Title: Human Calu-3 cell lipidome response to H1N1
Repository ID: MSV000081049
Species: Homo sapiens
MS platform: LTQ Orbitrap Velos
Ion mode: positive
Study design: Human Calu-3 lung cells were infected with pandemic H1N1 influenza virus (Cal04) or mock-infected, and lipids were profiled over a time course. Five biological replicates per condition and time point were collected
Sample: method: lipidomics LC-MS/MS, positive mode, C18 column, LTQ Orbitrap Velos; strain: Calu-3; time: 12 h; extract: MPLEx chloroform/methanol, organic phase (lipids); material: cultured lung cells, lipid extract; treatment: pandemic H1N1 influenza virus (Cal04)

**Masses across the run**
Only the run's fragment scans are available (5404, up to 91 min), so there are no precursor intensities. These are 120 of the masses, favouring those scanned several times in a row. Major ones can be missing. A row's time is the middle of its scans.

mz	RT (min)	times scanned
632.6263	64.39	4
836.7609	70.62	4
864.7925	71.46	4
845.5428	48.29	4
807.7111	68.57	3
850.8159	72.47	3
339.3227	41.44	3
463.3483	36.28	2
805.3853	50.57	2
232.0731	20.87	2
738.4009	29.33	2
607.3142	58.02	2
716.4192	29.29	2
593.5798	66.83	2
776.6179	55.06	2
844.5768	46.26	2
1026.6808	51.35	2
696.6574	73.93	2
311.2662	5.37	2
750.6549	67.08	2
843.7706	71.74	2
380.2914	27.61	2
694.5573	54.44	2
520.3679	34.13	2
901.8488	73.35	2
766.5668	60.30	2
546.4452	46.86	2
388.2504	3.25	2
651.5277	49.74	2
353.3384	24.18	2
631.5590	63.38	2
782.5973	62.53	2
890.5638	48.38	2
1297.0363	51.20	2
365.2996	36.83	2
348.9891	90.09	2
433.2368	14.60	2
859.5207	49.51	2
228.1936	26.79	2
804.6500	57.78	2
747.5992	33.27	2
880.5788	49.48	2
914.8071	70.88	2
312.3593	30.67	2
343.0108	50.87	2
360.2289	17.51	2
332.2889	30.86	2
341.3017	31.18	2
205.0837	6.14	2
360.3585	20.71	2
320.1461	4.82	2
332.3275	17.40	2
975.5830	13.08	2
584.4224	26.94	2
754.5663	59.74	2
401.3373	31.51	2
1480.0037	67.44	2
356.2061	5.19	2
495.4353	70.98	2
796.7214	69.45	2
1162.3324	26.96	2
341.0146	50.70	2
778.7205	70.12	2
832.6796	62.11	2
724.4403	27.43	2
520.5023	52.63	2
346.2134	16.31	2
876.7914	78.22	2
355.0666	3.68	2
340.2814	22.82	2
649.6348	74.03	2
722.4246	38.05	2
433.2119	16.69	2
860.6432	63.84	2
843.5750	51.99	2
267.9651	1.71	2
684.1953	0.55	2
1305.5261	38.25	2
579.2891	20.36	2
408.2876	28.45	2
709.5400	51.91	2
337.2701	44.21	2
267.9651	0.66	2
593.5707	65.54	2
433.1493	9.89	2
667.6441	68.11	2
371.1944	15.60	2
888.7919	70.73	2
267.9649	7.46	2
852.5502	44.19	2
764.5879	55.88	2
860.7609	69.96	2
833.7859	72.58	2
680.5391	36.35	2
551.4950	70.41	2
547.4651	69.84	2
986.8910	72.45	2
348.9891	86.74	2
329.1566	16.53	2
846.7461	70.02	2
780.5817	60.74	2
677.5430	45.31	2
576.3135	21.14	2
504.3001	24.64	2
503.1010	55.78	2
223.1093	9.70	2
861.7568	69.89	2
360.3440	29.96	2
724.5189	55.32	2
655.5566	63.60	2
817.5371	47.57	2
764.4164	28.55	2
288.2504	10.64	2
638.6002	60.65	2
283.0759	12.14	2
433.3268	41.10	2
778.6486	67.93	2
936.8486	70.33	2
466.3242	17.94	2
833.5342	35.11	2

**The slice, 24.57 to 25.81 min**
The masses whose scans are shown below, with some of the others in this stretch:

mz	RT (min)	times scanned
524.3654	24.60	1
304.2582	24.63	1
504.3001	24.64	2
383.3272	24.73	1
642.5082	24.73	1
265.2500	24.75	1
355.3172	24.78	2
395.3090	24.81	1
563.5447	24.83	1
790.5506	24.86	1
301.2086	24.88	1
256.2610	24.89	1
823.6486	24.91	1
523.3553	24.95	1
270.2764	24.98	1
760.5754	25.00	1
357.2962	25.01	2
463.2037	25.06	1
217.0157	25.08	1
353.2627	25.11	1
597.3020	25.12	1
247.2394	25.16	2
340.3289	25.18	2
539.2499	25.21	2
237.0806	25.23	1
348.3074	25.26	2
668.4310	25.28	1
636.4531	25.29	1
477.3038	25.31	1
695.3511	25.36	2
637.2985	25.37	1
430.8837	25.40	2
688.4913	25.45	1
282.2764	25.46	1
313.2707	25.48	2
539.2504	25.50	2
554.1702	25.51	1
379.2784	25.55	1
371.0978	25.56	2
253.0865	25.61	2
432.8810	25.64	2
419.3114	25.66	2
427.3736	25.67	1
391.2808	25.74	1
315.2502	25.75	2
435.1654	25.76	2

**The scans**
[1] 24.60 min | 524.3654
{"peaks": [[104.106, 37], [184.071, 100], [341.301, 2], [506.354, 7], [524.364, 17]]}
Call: [M+H]+ of LPC 18:0, C26H54NO7P (rule-based lipid annotation).
Fragment ions:
- 104.106 = C5H14NO+
- 184.071 = C5H15NO4P+
- 506.354 = C26H53NO6P+ loss of H2O
- 524.364 = C26H55NO7P+ precursor

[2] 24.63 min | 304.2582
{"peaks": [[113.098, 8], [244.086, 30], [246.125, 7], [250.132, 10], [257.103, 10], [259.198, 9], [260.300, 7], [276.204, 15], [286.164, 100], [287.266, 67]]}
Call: Ion formula C18H35NNaO+; adduct and structure open. This ion alone may not settle the call. Some main peaks are unassigned, so the spectrum may be mixed.

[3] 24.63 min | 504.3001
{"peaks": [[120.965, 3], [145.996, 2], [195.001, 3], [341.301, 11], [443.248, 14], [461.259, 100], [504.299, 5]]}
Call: Lipid LPE 18:0 (C23H48NO7P, [M+Na]+); chains and positions are not fixed. Estimated probability 0.96.
Fragment ions:
- 341.301 = C21H41O3+ loss of C2H7NNaO4P
- 443.248 = C21H41NaO6P+ loss of C2H7NO
- 461.259 = C21H43NaO7P+ loss of C2H5N
- 504.299 = C23H48NNaO7P+ precursor

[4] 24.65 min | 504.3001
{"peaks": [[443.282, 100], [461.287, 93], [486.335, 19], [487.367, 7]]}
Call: Ion formula C23H48NNaO7P+; adduct and structure open. This scan alone may not settle the call.

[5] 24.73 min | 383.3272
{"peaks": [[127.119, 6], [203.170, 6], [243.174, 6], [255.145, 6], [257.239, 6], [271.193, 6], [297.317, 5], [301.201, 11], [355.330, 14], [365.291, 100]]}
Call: Ion formula C27H43O+; adduct and structure open. This scan alone may not settle the call. Some main peaks are unassigned, so the spectrum may be mixed.

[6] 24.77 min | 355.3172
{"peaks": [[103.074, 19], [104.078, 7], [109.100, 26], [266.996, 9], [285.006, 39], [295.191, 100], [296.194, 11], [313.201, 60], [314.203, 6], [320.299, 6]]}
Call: Low-mass fragments fit 109.100 C8H13+, 103.074 C5H11O2+. No formula scored well. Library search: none.

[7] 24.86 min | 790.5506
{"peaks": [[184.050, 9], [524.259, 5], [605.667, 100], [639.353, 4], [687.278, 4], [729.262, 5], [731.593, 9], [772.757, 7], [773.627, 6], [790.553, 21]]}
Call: Best ion formula, uncertain: C42H81NO10P+. This scan alone may not settle the call. Some main peaks are unassigned, so the spectrum may be mixed.

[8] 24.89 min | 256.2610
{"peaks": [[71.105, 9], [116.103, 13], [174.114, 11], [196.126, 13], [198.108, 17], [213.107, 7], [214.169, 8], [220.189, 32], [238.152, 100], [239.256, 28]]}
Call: Best ion formula, uncertain: C16H34NO+. Some main peaks are unassigned, so the spectrum may be mixed.

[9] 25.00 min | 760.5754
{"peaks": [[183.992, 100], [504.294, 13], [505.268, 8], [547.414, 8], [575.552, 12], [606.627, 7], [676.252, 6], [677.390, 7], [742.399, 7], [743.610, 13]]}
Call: Tentatively the lipid PC 34:1 (C42H82NO8P, [M+H]+). This scan alone may not settle the call. Estimated probability 0.54.

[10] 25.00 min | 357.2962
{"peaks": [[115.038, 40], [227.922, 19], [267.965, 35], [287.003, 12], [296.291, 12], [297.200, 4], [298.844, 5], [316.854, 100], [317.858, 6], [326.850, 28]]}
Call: Best ion formula, uncertain: C21H41O4+.

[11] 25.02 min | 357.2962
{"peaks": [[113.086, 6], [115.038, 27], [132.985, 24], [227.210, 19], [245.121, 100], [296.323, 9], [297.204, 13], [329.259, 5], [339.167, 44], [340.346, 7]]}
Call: Ion formula C21H41O4+; adduct and structure open. This scan alone may not settle the call. Some main peaks are unassigned, so the spectrum may be mixed.

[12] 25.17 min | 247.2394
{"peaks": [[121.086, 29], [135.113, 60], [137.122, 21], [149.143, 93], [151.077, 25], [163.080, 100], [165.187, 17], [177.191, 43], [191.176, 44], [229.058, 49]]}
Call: Best ion formula, uncertain: C18H31+. This scan alone may not settle the call. Some main peaks are unassigned, so the spectrum may be mixed.

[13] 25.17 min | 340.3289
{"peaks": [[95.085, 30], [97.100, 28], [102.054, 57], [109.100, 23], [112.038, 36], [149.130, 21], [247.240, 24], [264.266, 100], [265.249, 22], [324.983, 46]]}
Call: Low-mass fragments fit 112.038 C5H6NO2+, 109.100 C8H13+, 102.054 C4H8NO2+, 97.100 C7H13+, 95.085 C7H11+. No formula scored well. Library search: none.

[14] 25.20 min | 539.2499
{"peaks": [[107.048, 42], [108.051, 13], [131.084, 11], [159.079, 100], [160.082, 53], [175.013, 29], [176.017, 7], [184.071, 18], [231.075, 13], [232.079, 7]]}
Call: Low-mass fragments fit 131.084 C10H11+, 107.048 C7H7O+. No formula scored well. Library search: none.

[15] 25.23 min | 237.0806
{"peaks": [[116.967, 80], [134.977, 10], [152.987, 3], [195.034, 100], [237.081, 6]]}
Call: Likely inorganic or metal-containing ion. Estimated probability 0.93.

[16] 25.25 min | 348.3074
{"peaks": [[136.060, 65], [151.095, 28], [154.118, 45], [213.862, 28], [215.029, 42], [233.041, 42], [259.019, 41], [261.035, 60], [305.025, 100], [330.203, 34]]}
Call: Low-mass fragments fit 151.095 C6H15O4+, 136.060 C5H6N5+. Often a marker: 136.060 (protonated adenine); isomers are possible. No formula scored well. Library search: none.

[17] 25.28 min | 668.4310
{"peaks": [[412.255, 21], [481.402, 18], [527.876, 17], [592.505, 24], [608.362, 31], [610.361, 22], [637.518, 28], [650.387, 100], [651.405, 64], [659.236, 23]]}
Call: Precursor loses NH3 to 651.405. No formula scored well. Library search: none.

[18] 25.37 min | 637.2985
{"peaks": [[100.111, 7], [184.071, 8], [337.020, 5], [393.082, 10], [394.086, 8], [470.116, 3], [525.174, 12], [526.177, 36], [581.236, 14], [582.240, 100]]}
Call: Precursor loses C4H8 to 581.236. Low-mass fragments fit 100.111 C6H14N+. No formula scored well. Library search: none.

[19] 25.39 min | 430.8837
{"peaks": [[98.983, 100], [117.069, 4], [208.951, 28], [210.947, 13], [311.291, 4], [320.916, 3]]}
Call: Likely inorganic or metal-containing ion. Estimated probability 0.80.

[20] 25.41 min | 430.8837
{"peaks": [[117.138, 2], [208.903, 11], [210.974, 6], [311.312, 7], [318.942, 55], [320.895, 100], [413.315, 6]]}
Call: Likely inorganic or metal-containing ion. This scan alone may not settle the call. Estimated probability 0.78.

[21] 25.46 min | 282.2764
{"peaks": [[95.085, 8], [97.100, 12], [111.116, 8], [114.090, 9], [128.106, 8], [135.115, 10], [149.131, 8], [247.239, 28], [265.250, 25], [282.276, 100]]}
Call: FA 18:1 amide, C18H35NO, [M+H]+ (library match).
Fragment ions:
- 95.085 = C7H11+ loss of C11H25NO
- 97.100 = C7H13+ loss of C11H23NO
- 111.116 = C8H15+ loss of C10H21NO
- 114.090 = C6H12NO+ loss of C12H24
- 128.106 = C7H14NO+ loss of C11H22
- 135.115 = C10H15+
- 149.131 = C11H17+
- 247.239 = C18H31+ loss of H2O + NH3
- 265.250 = C18H33O+ loss of NH3
- 282.276 = C18H36NO+ precursor

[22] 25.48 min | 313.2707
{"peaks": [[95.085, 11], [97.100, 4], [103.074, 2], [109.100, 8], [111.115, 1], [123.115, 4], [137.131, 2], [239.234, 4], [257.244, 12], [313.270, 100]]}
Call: Ion formula C19H37O3+; adduct and structure open. Estimated probability 1.00.
Fragment ions:
- 95.085 = C7H11+
- 97.100 = C7H13+
- 103.074 = C5H11O2+
- 109.100 = C8H13+
- 111.115 = C8H15+
- 123.115 = C9H15+ loss of C10H22O3
- 137.131 = C10H17+ loss of C9H20O3
- 239.234 = C16H31O+ loss of C3H6O2
- 257.244 = C16H33O2+ loss of C3H4O
- 313.270 = C19H37O3+ precursor

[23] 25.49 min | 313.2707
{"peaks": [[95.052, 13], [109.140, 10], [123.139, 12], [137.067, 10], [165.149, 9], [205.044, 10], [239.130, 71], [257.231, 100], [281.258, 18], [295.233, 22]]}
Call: Ion formula C19H37O3+; adduct and structure open. This scan alone may not settle the call. Some main peaks are unassigned, so the spectrum may be mixed.

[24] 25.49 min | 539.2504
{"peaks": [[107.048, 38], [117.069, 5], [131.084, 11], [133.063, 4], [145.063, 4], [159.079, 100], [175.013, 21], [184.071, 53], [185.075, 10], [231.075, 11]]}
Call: Low-mass fragments fit 131.084 C10H11+, 107.048 C7H7O+. Tentative formulas, best first: C23H44N2O8PS+, score 0.37. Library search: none.

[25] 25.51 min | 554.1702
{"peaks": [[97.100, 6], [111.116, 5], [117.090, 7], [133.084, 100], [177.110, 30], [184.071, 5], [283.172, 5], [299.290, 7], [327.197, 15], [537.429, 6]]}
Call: Low-mass fragments fit 133.084 C6H13O3+, 117.090 C6H13O2+, 111.116 C8H15+, 97.100 C7H13+. Often a marker: 133.084 (polyethylene glycol unit); isomers are possible. No formula scored well. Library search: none.

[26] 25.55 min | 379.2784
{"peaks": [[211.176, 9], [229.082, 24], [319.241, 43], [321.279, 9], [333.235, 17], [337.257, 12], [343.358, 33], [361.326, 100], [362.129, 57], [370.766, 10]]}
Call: Best ion formula, uncertain: C21H40NaO4+. This ion alone may not settle the call. Some main peaks are unassigned, so the spectrum may be mixed.

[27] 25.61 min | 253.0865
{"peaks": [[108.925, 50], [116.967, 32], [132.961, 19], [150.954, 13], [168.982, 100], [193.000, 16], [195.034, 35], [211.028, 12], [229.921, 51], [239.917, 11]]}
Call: No formula scored well. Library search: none.

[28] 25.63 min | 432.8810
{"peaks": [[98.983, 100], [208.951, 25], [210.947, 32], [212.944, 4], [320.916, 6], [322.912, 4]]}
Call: Likely inorganic or metal-containing ion. Estimated probability 0.80.

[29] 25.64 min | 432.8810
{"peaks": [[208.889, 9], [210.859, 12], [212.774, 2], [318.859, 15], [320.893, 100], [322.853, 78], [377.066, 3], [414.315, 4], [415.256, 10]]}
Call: Likely inorganic or metal-containing ion. This scan alone may not settle the call. Estimated probability 0.78.

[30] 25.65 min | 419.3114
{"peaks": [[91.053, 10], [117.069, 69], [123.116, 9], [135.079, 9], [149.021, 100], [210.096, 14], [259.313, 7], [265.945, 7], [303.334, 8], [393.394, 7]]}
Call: C26H43O4+; most likely C26H42O4 as [M+H]+. No structure assigned. Estimated probability 0.93.
Fragment ions:
- 91.053 = C7H7+
- 117.069 = C9H9+
- 123.116 = C9H15+
- 135.079 = C9H11O+
- 149.021 = C8H5O3+

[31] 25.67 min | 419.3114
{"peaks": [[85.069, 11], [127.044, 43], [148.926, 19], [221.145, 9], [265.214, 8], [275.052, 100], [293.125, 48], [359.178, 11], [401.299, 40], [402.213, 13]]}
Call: Best ion formula, uncertain: C26H43O4+. Some main peaks are unassigned, so the spectrum may be mixed.

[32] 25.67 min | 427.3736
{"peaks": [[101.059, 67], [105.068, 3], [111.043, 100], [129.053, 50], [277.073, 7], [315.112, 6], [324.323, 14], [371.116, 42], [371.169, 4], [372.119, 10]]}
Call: Tentative formulas, best first: C26H51O4+, score 0.72. If right, neutral C26H50O4, [M+H]+. Under C26H51O4+: peaks explained: 129.053 C6H9O3+, 111.043 C6H7O2+, 101.059 C5H9O2+. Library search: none.

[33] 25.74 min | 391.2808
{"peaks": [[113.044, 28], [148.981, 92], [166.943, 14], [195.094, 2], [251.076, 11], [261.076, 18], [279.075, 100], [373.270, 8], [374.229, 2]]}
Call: Ion formula C24H39O4+; adduct and structure open. This scan alone may not settle the call. Some main peaks are unassigned, so the spectrum may be mixed.

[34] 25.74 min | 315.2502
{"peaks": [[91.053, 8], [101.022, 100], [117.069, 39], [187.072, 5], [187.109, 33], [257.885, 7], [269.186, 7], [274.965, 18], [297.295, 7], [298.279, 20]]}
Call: Low-mass fragments fit 101.022 C4H5O3+, 91.053 C7H7+. No formula scored well. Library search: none.

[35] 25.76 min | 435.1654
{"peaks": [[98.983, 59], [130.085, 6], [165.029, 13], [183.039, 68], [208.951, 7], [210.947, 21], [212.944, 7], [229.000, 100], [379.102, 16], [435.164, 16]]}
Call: C19H33O7P2+; most likely C19H32O7P2 as [M+H]+. No structure assigned. Estimated probability 0.78.
Fragment ions:
- 98.983 = H4O4P+
- 165.029 = C5H10O4P+
- 229.000 = C5H11O6P2+
- 379.102 = C15H25O7P2+ loss of C4H8
- 435.164 = C19H33O7P2+ precursor
Structure candidates for C19H32O7P2 [M+H]+, most likely first:
- 18% CC(C)(C)c1ccc(OP2OCC(CO)(COP(O)O)CO2)c(C(C)(C)C)c1 (in silico)
- 82% other

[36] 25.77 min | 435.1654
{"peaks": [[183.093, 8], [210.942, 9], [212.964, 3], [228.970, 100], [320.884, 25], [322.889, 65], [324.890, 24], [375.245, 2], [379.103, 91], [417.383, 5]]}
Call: Best ion formula, uncertain: C19H33O7P2+. This scan alone may not settle the call.

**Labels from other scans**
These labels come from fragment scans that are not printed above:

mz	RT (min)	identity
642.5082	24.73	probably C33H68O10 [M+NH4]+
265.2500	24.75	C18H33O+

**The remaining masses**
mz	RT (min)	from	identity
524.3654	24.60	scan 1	LPC 18:0, C26H54NO7P [M+H]+
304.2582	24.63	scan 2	probably C18H35NNaO+ (the spectrum may be mixed)
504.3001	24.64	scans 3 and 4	LPE 18:0, C23H48NO7P [M+Na]+
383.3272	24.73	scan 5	probably C27H43O+ (the spectrum may be mixed)
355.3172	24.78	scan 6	unknown
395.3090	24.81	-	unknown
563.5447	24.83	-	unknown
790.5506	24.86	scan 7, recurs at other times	tentatively C42H81NO10P+ (the spectrum may be mixed) (perhaps background, or a peak's tail)
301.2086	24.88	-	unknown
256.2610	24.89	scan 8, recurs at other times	tentatively C16H34NO+ (the spectrum may be mixed) (perhaps background, or a peak's tail)
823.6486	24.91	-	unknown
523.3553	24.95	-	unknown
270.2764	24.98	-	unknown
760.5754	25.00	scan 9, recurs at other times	tentatively PC 34:1, C42H82NO8P [M+H]+ (perhaps background, or a peak's tail)
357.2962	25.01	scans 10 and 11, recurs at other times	tentatively C21H41O4+ (perhaps background, or a peak's tail)
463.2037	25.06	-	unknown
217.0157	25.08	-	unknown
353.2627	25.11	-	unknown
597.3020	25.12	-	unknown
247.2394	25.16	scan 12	tentatively C18H31+ (the spectrum may be mixed)
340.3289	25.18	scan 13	unknown
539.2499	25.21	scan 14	unknown
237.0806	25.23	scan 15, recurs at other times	probably an inorganic or metal-containing ion (perhaps background, or a peak's tail)
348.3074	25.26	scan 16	unknown
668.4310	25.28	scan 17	unknown
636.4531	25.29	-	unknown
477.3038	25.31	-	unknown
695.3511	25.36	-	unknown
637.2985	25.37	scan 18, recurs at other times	unknown (perhaps background, or a peak's tail)
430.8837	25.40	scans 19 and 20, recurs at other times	probably an inorganic or metal-containing ion (perhaps background, or a peak's tail)
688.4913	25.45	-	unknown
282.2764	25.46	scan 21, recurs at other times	putatively FA 18:1 amide, C18H35NO [M+H]+, usually a lab contaminant (perhaps background, or a peak's tail)
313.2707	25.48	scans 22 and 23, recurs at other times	C19H37O3+ (perhaps background, or a peak's tail)
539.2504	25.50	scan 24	unknown
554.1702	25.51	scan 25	unknown
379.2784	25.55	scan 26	tentatively C21H40NaO4+ (the spectrum may be mixed)
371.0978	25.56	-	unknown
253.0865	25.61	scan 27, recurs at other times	unknown (perhaps background, or a peak's tail)
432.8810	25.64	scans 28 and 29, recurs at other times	probably an inorganic or metal-containing ion (perhaps background, or a peak's tail)
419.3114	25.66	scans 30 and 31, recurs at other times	probably C26H42O4 [M+H]+ (perhaps background, or a peak's tail)
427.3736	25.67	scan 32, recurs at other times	unknown (perhaps background, or a peak's tail)
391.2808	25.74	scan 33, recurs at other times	probably C24H39O4+ (the spectrum may be mixed) (perhaps background, or a peak's tail)
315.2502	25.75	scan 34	unknown
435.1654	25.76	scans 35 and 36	probably C19H32O7P2 [M+H]+